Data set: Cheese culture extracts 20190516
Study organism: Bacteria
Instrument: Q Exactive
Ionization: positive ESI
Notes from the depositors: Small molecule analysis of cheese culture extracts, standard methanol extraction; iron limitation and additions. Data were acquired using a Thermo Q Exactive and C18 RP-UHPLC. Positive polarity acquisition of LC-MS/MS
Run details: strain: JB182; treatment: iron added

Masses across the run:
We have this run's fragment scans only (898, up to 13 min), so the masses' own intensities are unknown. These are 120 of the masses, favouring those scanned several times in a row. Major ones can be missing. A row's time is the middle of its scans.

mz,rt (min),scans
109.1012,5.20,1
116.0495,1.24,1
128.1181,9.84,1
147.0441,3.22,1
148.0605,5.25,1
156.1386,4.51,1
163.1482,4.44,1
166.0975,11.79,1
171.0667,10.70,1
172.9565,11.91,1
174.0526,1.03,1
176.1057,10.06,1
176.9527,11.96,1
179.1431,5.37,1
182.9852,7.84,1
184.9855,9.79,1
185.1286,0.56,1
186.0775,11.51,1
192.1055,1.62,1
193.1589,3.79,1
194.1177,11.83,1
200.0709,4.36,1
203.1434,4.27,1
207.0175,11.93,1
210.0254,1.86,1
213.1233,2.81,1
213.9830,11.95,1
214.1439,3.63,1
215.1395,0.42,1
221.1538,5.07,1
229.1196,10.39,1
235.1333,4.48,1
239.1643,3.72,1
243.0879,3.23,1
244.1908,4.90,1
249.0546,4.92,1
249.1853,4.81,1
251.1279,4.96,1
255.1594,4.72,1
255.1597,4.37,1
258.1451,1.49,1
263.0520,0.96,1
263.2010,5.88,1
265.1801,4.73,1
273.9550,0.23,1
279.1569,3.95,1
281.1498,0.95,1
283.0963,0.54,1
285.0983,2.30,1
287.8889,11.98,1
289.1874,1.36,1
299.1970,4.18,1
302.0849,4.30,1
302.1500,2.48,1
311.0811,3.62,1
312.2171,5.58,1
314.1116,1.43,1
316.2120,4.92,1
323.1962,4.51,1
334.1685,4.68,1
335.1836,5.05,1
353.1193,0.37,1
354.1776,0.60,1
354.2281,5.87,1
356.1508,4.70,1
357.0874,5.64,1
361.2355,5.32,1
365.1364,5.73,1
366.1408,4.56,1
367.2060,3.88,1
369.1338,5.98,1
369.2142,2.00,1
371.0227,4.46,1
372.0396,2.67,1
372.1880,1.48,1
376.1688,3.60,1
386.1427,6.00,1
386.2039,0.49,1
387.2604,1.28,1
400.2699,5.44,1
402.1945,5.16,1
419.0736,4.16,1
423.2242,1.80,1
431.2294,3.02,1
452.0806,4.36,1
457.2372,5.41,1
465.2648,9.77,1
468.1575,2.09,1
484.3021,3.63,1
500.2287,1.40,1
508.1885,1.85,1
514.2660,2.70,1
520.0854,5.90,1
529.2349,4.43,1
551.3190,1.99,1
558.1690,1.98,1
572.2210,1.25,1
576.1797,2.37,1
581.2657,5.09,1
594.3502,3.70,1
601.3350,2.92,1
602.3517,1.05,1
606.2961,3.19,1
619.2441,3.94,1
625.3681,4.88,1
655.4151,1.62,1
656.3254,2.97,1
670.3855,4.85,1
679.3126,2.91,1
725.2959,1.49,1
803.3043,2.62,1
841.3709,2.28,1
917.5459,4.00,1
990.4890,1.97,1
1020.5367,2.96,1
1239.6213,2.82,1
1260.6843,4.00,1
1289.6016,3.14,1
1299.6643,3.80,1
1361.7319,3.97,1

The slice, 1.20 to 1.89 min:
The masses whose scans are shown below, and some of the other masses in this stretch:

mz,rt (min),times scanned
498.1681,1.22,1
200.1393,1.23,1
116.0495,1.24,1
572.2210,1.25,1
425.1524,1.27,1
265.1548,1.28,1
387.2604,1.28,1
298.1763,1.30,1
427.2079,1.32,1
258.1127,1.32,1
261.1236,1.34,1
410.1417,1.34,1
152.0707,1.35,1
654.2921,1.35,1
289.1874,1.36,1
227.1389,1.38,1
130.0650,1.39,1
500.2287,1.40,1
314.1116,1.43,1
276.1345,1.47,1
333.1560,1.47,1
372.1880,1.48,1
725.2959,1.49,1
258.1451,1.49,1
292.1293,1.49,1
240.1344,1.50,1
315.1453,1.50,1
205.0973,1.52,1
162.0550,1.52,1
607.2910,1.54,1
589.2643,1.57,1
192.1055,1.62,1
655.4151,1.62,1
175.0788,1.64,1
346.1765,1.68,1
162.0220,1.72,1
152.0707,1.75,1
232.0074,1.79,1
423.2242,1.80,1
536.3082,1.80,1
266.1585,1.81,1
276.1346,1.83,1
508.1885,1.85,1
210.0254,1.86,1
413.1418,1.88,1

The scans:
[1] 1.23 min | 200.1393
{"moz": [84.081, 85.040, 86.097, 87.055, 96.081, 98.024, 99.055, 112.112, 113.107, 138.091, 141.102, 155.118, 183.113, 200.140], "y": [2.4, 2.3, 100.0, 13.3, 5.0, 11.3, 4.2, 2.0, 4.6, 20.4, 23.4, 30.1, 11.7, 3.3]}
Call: Composition C9H18N3O2+; not identified further. (p = 0.95). Likely class: Carboxylic acids and derivatives.
Peak assignments: 200.140: C9H18N3O2+ precursor; 183.113: C9H15N2O2+; 155.118: C8H15N2O+; 141.102: C7H13N2O+; 138.091: C8H12NO+; 113.107: C6H13N2+; 99.055: C4H7N2O+; 98.024: C4H4NO2+; 96.081: C6H10N+; 87.055: C3H7N2O+; 86.097: C5H12N+

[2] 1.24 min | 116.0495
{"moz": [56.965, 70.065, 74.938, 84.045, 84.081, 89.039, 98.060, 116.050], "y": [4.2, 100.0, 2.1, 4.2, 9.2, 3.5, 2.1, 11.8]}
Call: Best ion formula, uncertain: C8H6N+. The call may need more than this one scan. Some main peaks are unassigned, so the spectrum may be mixed.

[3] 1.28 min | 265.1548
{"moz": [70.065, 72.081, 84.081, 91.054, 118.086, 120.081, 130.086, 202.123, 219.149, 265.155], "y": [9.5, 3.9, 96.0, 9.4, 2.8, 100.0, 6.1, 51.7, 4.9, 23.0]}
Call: Likely formula C14H20N2O3 ([M+H]+, ion C14H21N2O3+). (p = 0.98). Likely class: Carboxylic acids and derivatives.
Possible structures for C14H20N2O3 [M+H]+ (probability): 2-amino-6-[(2-phenylacetyl)amino]hexanoic acid, NC(CCCCNC(=O)Cc1ccccc1)C(=O)O (in silico), p=21%; something else, p=79%
Peak assignments: 265.155: C14H21N2O3+ precursor; 219.149: C13H19N2O+; 202.123: C13H16NO+; 130.086: C6H12NO2+; 120.081: C8H10N+; 91.054: C7H7+; 84.081: C5H10N+; 70.065: C4H8N+

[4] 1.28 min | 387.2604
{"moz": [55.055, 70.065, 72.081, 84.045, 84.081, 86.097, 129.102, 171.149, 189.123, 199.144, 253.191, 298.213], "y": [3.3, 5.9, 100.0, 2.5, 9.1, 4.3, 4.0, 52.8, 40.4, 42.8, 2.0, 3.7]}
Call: Likely formula C18H34N4O5 ([M+H]+, ion C18H35N4O5+). (p = 0.99). Likely class: Polypeptides.
Possible structures for C18H34N4O5 [M+H]+ (probability): CC(NC(=O)C(NC(=O)C(NC(=O)C(N)C(C)C)C(C)C)C(C)C)C(=O)O (in silico), p=14%; something else, p=86%
Peak assignments: 199.144: C10H19N2O2+; 189.123: C8H17N2O3+; 171.149: C9H19N2O+; 86.097: C5H12N+; 84.081: C5H10N+; 72.081: C4H10N+; 70.065: C4H8N+

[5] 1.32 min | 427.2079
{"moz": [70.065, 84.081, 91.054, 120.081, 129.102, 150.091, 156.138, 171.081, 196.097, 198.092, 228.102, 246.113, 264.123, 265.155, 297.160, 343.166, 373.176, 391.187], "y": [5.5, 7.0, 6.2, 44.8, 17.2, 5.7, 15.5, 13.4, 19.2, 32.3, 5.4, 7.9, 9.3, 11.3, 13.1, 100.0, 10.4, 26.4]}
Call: Likely formula C20H30N2O8 ([M+H]+, ion C20H31N2O8+). (p = 0.98). Likely class: Carboxylic acids and derivatives.
Possible structures for C20H30N2O8 [M+H]+ (probability): CC(C)C(NC(=O)C(Cc1ccccc1)NCC(=O)C(O)C(O)C(O)CO)C(=O)O (in silico), p=13%; something else, p=87%
Peak assignments: 391.187: C20H27N2O6+; 373.176: C20H25N2O5+; 343.166: C19H23N2O4+; 297.160: C18H21N2O2+; 265.155: C14H21N2O3+; 264.123: C14H18NO4+; 246.113: C14H16NO3+; 228.102: C14H14NO2+; 198.092: C13H12NO+; 196.097: C10H14NO3+; 171.081: C12H11O+; 156.138: C9H18NO+; 150.091: C9H12NO+; 129.102: C6H13N2O+; 120.081: C8H10N+; 91.054: C7H7+; 84.081: C5H10N+; 70.065: C4H8N+

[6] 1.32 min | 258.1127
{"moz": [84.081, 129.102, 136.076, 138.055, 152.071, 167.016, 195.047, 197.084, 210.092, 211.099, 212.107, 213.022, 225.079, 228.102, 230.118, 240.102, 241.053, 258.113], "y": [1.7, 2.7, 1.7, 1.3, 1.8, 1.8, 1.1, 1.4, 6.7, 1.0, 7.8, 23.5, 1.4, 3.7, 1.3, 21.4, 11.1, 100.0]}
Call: Composition C15H16NO3+; not identified further. (p = 0.99).
Peak assignments: 258.113: C15H16NO3+ precursor; 240.102: C15H14NO2+; 230.118: C14H16NO2+; 228.102: C14H14NO2+; 212.107: C14H14NO+; 210.092: C14H12NO+; 152.071: C8H10NO2+; 138.055: C7H8NO2+; 136.076: C8H10NO+; 84.081: C5H10N+

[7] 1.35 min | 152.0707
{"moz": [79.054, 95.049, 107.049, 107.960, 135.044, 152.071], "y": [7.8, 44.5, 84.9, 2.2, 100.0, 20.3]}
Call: Composition C8H10NO2+; not identified further. (p = 1.00).
Peak assignments: 152.071: C8H10NO2+ precursor; 135.044: C8H7O2+; 107.049: C7H7O+; 95.049: C6H7O+; 79.054: C6H7+

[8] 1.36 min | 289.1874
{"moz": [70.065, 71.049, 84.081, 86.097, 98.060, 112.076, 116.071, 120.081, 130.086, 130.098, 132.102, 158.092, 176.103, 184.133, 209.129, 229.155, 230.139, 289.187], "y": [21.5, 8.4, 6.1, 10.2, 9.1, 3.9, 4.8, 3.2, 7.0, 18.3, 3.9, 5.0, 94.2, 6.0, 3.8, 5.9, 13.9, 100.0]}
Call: Level 3: related to the [M+H]+ ion of isoleucylarginine, CCC(C)C(N)C(=O)NC(CCCN=C(N)N)C(=O)O, with +O -HN (+0.9840 Da). 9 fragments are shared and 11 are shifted. Ion C12H25N4O4+, neutral C12H24N4O4. Treat the relationship as a lead only.
Peak assignments: 289.187: C12H25N4O4+ precursor; 230.139: C11H20NO4+; 229.155: C11H21N2O3+; 209.129: C11H17N2O2+; 184.133: C10H18NO2+; 176.103: C6H14N3O3+; 158.092: C6H12N3O2+; 130.098: C5H12N3O+; 130.086: C6H12NO2+; 116.071: C5H10NO2+; 98.060: C5H8NO+; 86.097: C5H12N+; 84.081: C5H10N+; 71.049: C4H7O+; 70.065: C4H8N+

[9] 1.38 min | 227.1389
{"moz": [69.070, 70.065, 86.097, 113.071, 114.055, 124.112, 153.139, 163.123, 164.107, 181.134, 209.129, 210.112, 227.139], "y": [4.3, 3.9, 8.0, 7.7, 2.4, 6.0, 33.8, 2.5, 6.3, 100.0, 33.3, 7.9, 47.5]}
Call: Likely formula C11H18N2O3 ([M+H]+, ion C11H19N2O3+). (p = 0.93).
Peak assignments: 227.139: C11H19N2O3+ precursor; 210.112: C11H16NO3+; 209.129: C11H17N2O2+; 181.134: C10H17N2O+; 164.107: C10H14NO+; 153.139: C9H17N2+; 124.112: C8H14N+; 113.071: C5H9N2O+; 86.097: C5H12N+; 69.070: C5H9+

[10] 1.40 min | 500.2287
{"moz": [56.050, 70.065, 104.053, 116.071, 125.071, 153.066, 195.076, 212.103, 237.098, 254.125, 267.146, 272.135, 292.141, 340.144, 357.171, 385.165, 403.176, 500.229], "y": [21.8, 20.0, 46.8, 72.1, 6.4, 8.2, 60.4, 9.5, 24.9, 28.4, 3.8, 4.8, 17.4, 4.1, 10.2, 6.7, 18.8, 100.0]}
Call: Likely formula C20H33N7O6S ([M+H]+, ion C20H34N7O6S+). (p = 0.91).
Peak assignments: 500.229: C20H34N7O6S+ precursor; 403.176: C15H27N6O5S+; 385.165: C15H25N6O4S+; 357.171: C14H25N6O3S+; 340.144: C14H22N5O3S+; 292.141: C13H18N5O3+; 272.135: C10H18N5O4+; 267.146: C12H19N4O3+; 254.125: C10H16N5O3+; 237.098: C10H13N4O3+; 212.103: C9H14N3O3+; 195.076: C9H11N2O3+; 153.066: C7H9N2O2+; 125.071: C6H9N2O+; 116.071: C5H10NO2+; 104.053: C4H10NS+; 70.065: C4H8N+; 56.050: C3H6N+

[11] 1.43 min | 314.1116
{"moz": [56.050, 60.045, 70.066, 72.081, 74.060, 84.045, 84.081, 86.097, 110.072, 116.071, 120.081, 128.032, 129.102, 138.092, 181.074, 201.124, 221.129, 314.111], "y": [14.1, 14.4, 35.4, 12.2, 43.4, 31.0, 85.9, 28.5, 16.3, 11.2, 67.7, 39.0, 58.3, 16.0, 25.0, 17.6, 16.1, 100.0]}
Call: Likely formula C14H17N3O4 ([M+Na]+, ion C14H17N3NaO4+). (p = 0.88). Likely class: Carboxylic acids and derivatives. A better scan would help confirm this.
Possible structures for C14H17N3O4 [M+Na]+ (probability): NC(CO)C(=O)NC(Cc1c[nH]c2ccccc12)C(=O)O, p=22%; Trp-Ser, NC(Cc1c[nH]c2ccccc12)C(=O)NC(CO)C(=O)O, p=18%; something else, p=60%
Peak assignments: 314.111: C14H17N3NaO4+ precursor; 221.129: C12H17N2O2+; 181.074: C10H10N2Na+; 138.092: C8H12NO+; 129.102: C6H13N2O+; 128.032: C3H7NNaO3+; 120.081: C8H10N+; 116.071: C5H10NO2+; 110.072: C5H8N3+; 86.097: C5H12N+; 84.081: C5H10N+; 84.045: C4H6NO+; 74.060: C3H8NO+; 72.081: C4H10N+; 70.066: C4H8N+; 60.045: C2H6NO+; 56.050: C3H6N+

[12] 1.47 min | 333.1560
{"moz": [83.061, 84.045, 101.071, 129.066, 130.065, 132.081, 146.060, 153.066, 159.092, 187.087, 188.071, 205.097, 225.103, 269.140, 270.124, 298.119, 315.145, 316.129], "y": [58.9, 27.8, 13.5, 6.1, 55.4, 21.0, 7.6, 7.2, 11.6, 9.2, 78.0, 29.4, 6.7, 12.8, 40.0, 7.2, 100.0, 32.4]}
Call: Tentatively Glutaminyl-tryptophan, NC(=O)CCC(N)C(=O)NC(Cc1c[nH]c2ccccc12)C(=O)O or a related isomer (C16H20N4O4, [M+H]+). (p = 0.65). Likely class: Carboxylic acids and derivatives.
Peak assignments: 316.129: C16H18N3O4+; 315.145: C16H19N4O3+; 298.119: C16H16N3O3+; 270.124: C15H16N3O2+; 269.140: C15H17N4O+; 225.103: C14H13N2O+; 205.097: C11H13N2O2+; 188.071: C11H10NO2+; 187.087: C11H11N2O+; 159.092: C10H11N2+; 153.066: C7H9N2O2+; 146.060: C9H8NO+; 132.081: C9H10N+; 130.065: C9H8N+; 129.066: C5H9N2O2+; 101.071: C4H9N2O+; 84.045: C4H6NO+; 83.061: C4H7N2+

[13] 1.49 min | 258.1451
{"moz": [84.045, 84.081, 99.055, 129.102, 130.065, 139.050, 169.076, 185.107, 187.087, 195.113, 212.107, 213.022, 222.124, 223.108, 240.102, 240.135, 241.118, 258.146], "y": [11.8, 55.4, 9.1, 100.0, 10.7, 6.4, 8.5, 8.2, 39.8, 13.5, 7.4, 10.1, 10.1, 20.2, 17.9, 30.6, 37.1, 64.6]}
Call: Best ion formula, uncertain: C11H20N3O4+. Another ion of the same compound would help confirm this. (p = 0.90).
Peak assignments: 258.146: C11H20N3O4+ precursor; 241.118: C11H17N2O4+; 240.135: C11H18N3O3+; 223.108: C11H15N2O3+; 222.124: C11H16N3O2+; 195.113: C10H15N2O2+; 187.087: C11H11N2O+; 169.076: C11H9N2+; 139.050: C6H7N2O2+; 130.065: C9H8N+; 129.102: C6H13N2O+; 99.055: C4H7N2O+; 84.081: C5H10N+; 84.045: C4H6NO+

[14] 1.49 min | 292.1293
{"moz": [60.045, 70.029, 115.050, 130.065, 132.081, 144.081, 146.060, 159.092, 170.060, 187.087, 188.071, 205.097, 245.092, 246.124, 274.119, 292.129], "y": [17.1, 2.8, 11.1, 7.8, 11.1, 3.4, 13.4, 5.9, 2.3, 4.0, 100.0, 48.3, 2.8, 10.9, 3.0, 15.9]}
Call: Comes out with scan 11, and the two masses fit one molecule, C14H17N3O4, as [M+Na]+ there and [M+H]+ here. [M+H]+ of C14H17N3O4; probably NC(CO)C(=O)NC(Cc1c[nH]c2ccccc12)C(=O)O or a near isomer. (p = 0.74). Likely class: Carboxylic acids and derivatives.
Peak assignments: 292.129: C14H18N3O4+ precursor; 246.124: C13H16N3O2+; 205.097: C11H13N2O2+; 188.071: C11H10NO2+; 187.087: C11H11N2O+; 159.092: C10H11N2+; 146.060: C9H8NO+; 132.081: C9H10N+; 130.065: C9H8N+; 115.050: C4H7N2O2+; 60.045: C2H6NO+

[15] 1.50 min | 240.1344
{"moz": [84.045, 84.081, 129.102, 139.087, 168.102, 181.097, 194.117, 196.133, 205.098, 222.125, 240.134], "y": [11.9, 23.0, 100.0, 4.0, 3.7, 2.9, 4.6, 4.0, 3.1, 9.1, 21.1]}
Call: Composition C11H18N3O3+; not identified further. (p = 0.91). Likely class: Carboxylic acids and derivatives.
Peak assignments: 240.134: C11H18N3O3+ precursor; 222.125: C11H16N3O2+; 129.102: C6H13N2O+; 84.081: C5H10N+; 84.045: C4H6NO+

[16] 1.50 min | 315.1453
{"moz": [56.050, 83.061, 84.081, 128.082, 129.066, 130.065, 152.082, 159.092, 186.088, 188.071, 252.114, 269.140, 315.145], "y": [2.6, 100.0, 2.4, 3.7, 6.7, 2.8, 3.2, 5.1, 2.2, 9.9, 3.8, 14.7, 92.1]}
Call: Elutes with scan 12, and the two masses fit one molecule, C16H20N4O4, as [M+H]+ there and [M+H-H2O]+ here. So this ion is probably C16H19N4O3+.
Peak assignments: 315.145: C16H19N4O3+ precursor; 269.140: C15H17N4O+; 188.071: C11H10NO2+; 159.092: C10H11N2+; 129.066: C5H9N2O2+; 83.061: C4H7N2+

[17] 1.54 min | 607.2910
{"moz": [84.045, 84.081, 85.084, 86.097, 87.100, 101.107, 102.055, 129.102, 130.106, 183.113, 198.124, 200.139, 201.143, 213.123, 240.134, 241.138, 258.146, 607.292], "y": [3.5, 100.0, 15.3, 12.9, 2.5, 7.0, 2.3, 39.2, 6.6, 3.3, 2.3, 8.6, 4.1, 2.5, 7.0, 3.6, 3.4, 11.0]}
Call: Fragments with one fitting formula: 129.102 C6H13N2O+, 101.107 C5H13N2+, 86.097 C5H12N+, 84.081 C5H10N+.

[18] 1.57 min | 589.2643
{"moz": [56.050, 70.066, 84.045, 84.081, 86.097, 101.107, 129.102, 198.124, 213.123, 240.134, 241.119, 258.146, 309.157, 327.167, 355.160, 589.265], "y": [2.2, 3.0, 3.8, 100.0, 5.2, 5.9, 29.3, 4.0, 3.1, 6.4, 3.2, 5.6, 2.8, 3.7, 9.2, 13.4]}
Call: Fragments with one fitting formula: 129.102 C6H13N2O+, 101.107 C5H13N2+, 86.097 C5H12N+, 84.081 C5H10N+.

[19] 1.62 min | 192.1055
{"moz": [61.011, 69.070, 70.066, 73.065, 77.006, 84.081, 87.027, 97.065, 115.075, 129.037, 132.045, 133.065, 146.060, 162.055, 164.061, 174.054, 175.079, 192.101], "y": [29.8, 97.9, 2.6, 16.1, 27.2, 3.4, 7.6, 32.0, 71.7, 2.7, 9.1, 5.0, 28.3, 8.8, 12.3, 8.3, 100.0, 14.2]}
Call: Composition C8H18NO2S+; not identified further. (p = 1.00).
Peak assignments: 175.079: C8H15O2S+; 115.075: C6H11O2+; 97.065: C6H9O+; 87.027: C4H7S+; 77.006: C2H5OS+; 73.065: C4H9O+; 69.070: C5H9+; 61.011: C2H5S+

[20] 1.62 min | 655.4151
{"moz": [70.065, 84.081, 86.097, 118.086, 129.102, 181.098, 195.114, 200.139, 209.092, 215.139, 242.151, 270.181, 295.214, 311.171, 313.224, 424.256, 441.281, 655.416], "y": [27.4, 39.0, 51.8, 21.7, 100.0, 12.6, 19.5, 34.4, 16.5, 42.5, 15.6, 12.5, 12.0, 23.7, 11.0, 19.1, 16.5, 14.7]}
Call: Fragments with one fitting formula: 129.102 C6H13N2O+, 118.086 C5H12NO2+, 86.097 C5H12N+, 84.081 C5H10N+, 70.065 C4H8N+.

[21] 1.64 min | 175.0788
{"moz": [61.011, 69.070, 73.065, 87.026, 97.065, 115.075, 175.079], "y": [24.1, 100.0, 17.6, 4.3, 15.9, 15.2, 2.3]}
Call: Composition C8H15O2S+; not identified further. (p = 0.94).
Peak assignments: 175.079: C8H15O2S+ precursor; 115.075: C6H11O2+; 97.065: C6H9O+; 87.026: C4H7S+; 73.065: C4H9O+; 69.070: C5H9+; 61.011: C2H5S+

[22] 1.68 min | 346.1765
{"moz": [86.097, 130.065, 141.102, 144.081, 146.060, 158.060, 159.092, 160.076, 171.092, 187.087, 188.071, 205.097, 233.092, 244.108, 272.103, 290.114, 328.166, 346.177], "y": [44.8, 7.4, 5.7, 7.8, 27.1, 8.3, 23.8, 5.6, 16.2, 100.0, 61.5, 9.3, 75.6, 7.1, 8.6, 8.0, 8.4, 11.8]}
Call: Likely formula C18H23N3O4 ([M+H]+, ion C18H24N3O4+). (p = 0.89). Likely class: Carboxylic acids and derivatives.
Peak assignments: 346.177: C18H24N3O4+ precursor; 328.166: C18H22N3O3+; 290.114: C14H16N3O4+; 272.103: C14H14N3O3+; 244.108: C13H14N3O2+; 233.092: C12H13N2O3+; 205.097: C11H13N2O2+; 188.071: C11H10NO2+; 187.087: C11H11N2O+; 171.092: C11H11N2+; 160.076: C10H10NO+; 159.092: C10H11N2+; 158.060: C10H8NO+; 146.060: C9H8NO+; 144.081: C10H10N+; 141.102: C7H13N2O+; 130.065: C9H8N+; 86.097: C5H12N+

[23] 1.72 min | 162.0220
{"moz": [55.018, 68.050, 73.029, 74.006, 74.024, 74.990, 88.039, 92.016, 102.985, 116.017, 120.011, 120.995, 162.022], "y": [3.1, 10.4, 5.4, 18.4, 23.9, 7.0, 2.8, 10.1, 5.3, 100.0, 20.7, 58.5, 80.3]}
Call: Composition C5H8NO3S+; not identified further. (p = 1.00). Likely class: Carboxylic acids and derivatives.
Peak assignments: 162.022: C5H8NO3S+ precursor; 120.995: C3H5O3S+; 120.011: C3H6NO2S+; 116.017: C4H6NOS+; 102.985: C3H3O2S+; 92.016: C2H6NOS+; 74.990: C2H3OS+; 74.024: C2H4NO2+; 74.006: C2H4NS+; 73.029: C3H5O2+; 68.050: C4H6N+

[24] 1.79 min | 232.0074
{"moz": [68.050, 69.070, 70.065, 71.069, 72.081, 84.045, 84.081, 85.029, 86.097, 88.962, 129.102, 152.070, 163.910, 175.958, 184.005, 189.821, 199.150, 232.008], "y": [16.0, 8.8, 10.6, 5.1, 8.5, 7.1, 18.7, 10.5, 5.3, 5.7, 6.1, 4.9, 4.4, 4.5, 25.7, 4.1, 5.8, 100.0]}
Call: [M+Na]+ of C6H11NO3S2; best candidate, uncertain: 2-acetamido-3-(methyldisulfanyl)propanoic acid, CSSCC(NC(C)=O)C(=O)O. (p = 0.59). Likely class: Carboxylic acids and derivatives. Another ion of the same compound would help confirm this.
Peak assignments: 232.008: C6H11NNaO3S2+ precursor; 184.005: C5H7NNaO3S+; 85.029: C4H5O2+; 84.081: C5H10N+; 84.045: C4H6NO+; 72.081: C4H10N+; 70.065: C4H8N+; 69.070: C5H9+; 68.050: C4H6N+

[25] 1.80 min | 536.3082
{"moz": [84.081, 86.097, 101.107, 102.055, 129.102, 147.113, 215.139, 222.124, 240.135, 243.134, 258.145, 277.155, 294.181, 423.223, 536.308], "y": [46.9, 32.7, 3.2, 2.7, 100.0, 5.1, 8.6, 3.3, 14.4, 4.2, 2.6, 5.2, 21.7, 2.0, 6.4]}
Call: Likely formula C26H41N5O7 ([M+H]+, ion C26H42N5O7+). (p = 0.98).
Possible structures for C26H41N5O7 [M+H]+ (probability): CCC(C)C(N)C(=O)NC(CCC(=O)O)C(=O)NC(CCCCN)C(=O)NC(Cc1ccccc1)C(=O)O (in silico), p=20%; something else, p=80%
Peak assignments: 536.308: C26H42N5O7+ precursor; 294.181: C15H24N3O3+; 277.155: C15H21N2O3+; 243.134: C11H19N2O4+; 240.135: C11H18N3O3+; 215.139: C10H19N2O3+; 147.113: C6H15N2O2+; 129.102: C6H13N2O+; 86.097: C5H12N+; 84.081: C5H10N+

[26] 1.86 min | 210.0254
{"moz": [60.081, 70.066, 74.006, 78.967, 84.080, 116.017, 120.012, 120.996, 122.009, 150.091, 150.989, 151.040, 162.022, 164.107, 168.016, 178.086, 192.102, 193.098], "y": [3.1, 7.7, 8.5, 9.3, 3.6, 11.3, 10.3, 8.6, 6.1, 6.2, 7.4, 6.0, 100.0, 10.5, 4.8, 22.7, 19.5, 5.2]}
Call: Appears at about the same time as scan 24, and together they fit one molecule, C6H11NO3S2, as [M+Na]+ there and [M+H]+ here. [M+H]+ of C6H11NO3S2; best candidate, uncertain: 2-acetamido-3-(methyldisulfanyl)propanoic acid, CSSCC(NC(C)=O)C(=O)O. (p = 0.63). Likely class: Carboxylic acids and derivatives.
Possible structures for C6H11NO3S2 [M+H]+ (probability): 2-acetamido-3-(methyldisulfanyl)propanoic acid, CSSCC(NC(C)=O)C(=O)O, p=63%; something else, p=37%
Peak assignments: 168.016: C4H10NO2S2+; 162.022: C5H8NO3S+; 150.989: C4H7O2S2+; 122.009: C3H8NS2+; 120.996: C3H5O3S+; 120.012: C3H6NO2S+; 116.017: C4H6NOS+; 78.967: CH3S2+; 74.006: C2H4NS+; 70.066: C4H8N+

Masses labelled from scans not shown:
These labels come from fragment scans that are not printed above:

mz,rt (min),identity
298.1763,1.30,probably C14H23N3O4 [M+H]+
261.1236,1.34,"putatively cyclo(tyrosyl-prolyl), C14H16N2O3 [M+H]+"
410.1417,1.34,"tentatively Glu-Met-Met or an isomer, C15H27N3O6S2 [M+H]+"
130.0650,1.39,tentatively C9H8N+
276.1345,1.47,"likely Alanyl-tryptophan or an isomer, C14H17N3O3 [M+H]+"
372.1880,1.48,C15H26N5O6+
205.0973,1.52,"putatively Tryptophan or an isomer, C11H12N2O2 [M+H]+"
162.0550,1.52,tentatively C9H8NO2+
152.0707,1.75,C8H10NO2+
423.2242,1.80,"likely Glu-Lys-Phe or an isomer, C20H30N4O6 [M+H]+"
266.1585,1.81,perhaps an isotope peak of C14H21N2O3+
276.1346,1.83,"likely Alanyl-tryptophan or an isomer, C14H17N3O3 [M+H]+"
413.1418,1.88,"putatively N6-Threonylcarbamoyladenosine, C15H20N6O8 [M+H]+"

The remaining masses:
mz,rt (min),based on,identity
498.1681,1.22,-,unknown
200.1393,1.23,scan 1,C9H18N3O2+
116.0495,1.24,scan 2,tentatively C8H6N+ (the spectrum may be mixed)
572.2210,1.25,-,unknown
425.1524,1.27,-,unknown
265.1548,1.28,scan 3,probably C14H20N2O3 [M+H]+
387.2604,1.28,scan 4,probably C18H34N4O5 [M+H]+
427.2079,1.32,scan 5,probably C20H30N2O8 [M+H]+
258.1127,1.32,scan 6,C15H16NO3+
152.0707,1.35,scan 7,C8H10NO2+
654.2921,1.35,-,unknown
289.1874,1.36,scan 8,probably C12H24N4O4 [M+H]+
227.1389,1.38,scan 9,probably C11H18N2O3 [M+H]+
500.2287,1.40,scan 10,probably C20H33N7O6S [M+H]+
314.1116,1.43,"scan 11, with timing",probably [M+Na]+ of the molecule that gives 292.1293 (likely NC(CO)C(=O)NC(Cc1c[nH]c2ccccc12)C(=O)O or an isomer)
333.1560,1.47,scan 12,"tentatively Glutaminyl-tryptophan or an isomer, C16H20N4O4 [M+H]+"
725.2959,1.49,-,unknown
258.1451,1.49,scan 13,tentatively C11H20N3O4+
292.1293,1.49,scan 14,"likely NC(CO)C(=O)NC(Cc1c[nH]c2ccccc12)C(=O)O or an isomer, C14H17N3O4 [M+H]+"
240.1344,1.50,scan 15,C11H18N3O3+
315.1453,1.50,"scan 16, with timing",probably [M+H-H2O]+ of the molecule that gives 333.1560 (tentatively Glutaminyl-tryptophan or an isomer)
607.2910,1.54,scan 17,unknown
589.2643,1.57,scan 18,unknown
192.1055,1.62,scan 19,C8H18NO2S+
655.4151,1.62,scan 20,unknown
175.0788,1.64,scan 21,C8H15O2S+
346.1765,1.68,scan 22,probably C18H23N3O4 [M+H]+
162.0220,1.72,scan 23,C5H8NO3S+
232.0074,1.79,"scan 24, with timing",probably [M+Na]+ of the molecule that gives 210.0254 (C6H11NO3S2)
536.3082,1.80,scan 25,probably C26H41N5O7 [M+H]+
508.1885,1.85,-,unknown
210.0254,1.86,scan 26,"tentatively 2-acetamido-3-(methyldisulfanyl)propanoic acid, C6H11NO3S2 [M+H]+"

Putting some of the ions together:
- At 1.47 min, 2 masses probably come from one molecule, tentatively Glutaminyl-tryptophan or an isomer (C16H20N4O4): 333.1560 [M+H]+ and 315.1453 [M+H-H2O]+.
- At 1.49 min, 2 masses probably come from one molecule, likely NC(CO)C(=O)NC(Cc1c[nH]c2ccccc12)C(=O)O or an isomer (C14H17N3O4): 292.1293 [M+H]+ and 314.1116 [M+Na]+.
- At 1.86 min, 2 masses probably come from one molecule, tentatively 2-acetamido-3-(methyldisulfanyl)propanoic acid (C6H11NO3S2): 210.0254 [M+H]+ and 232.0074 [M+Na]+.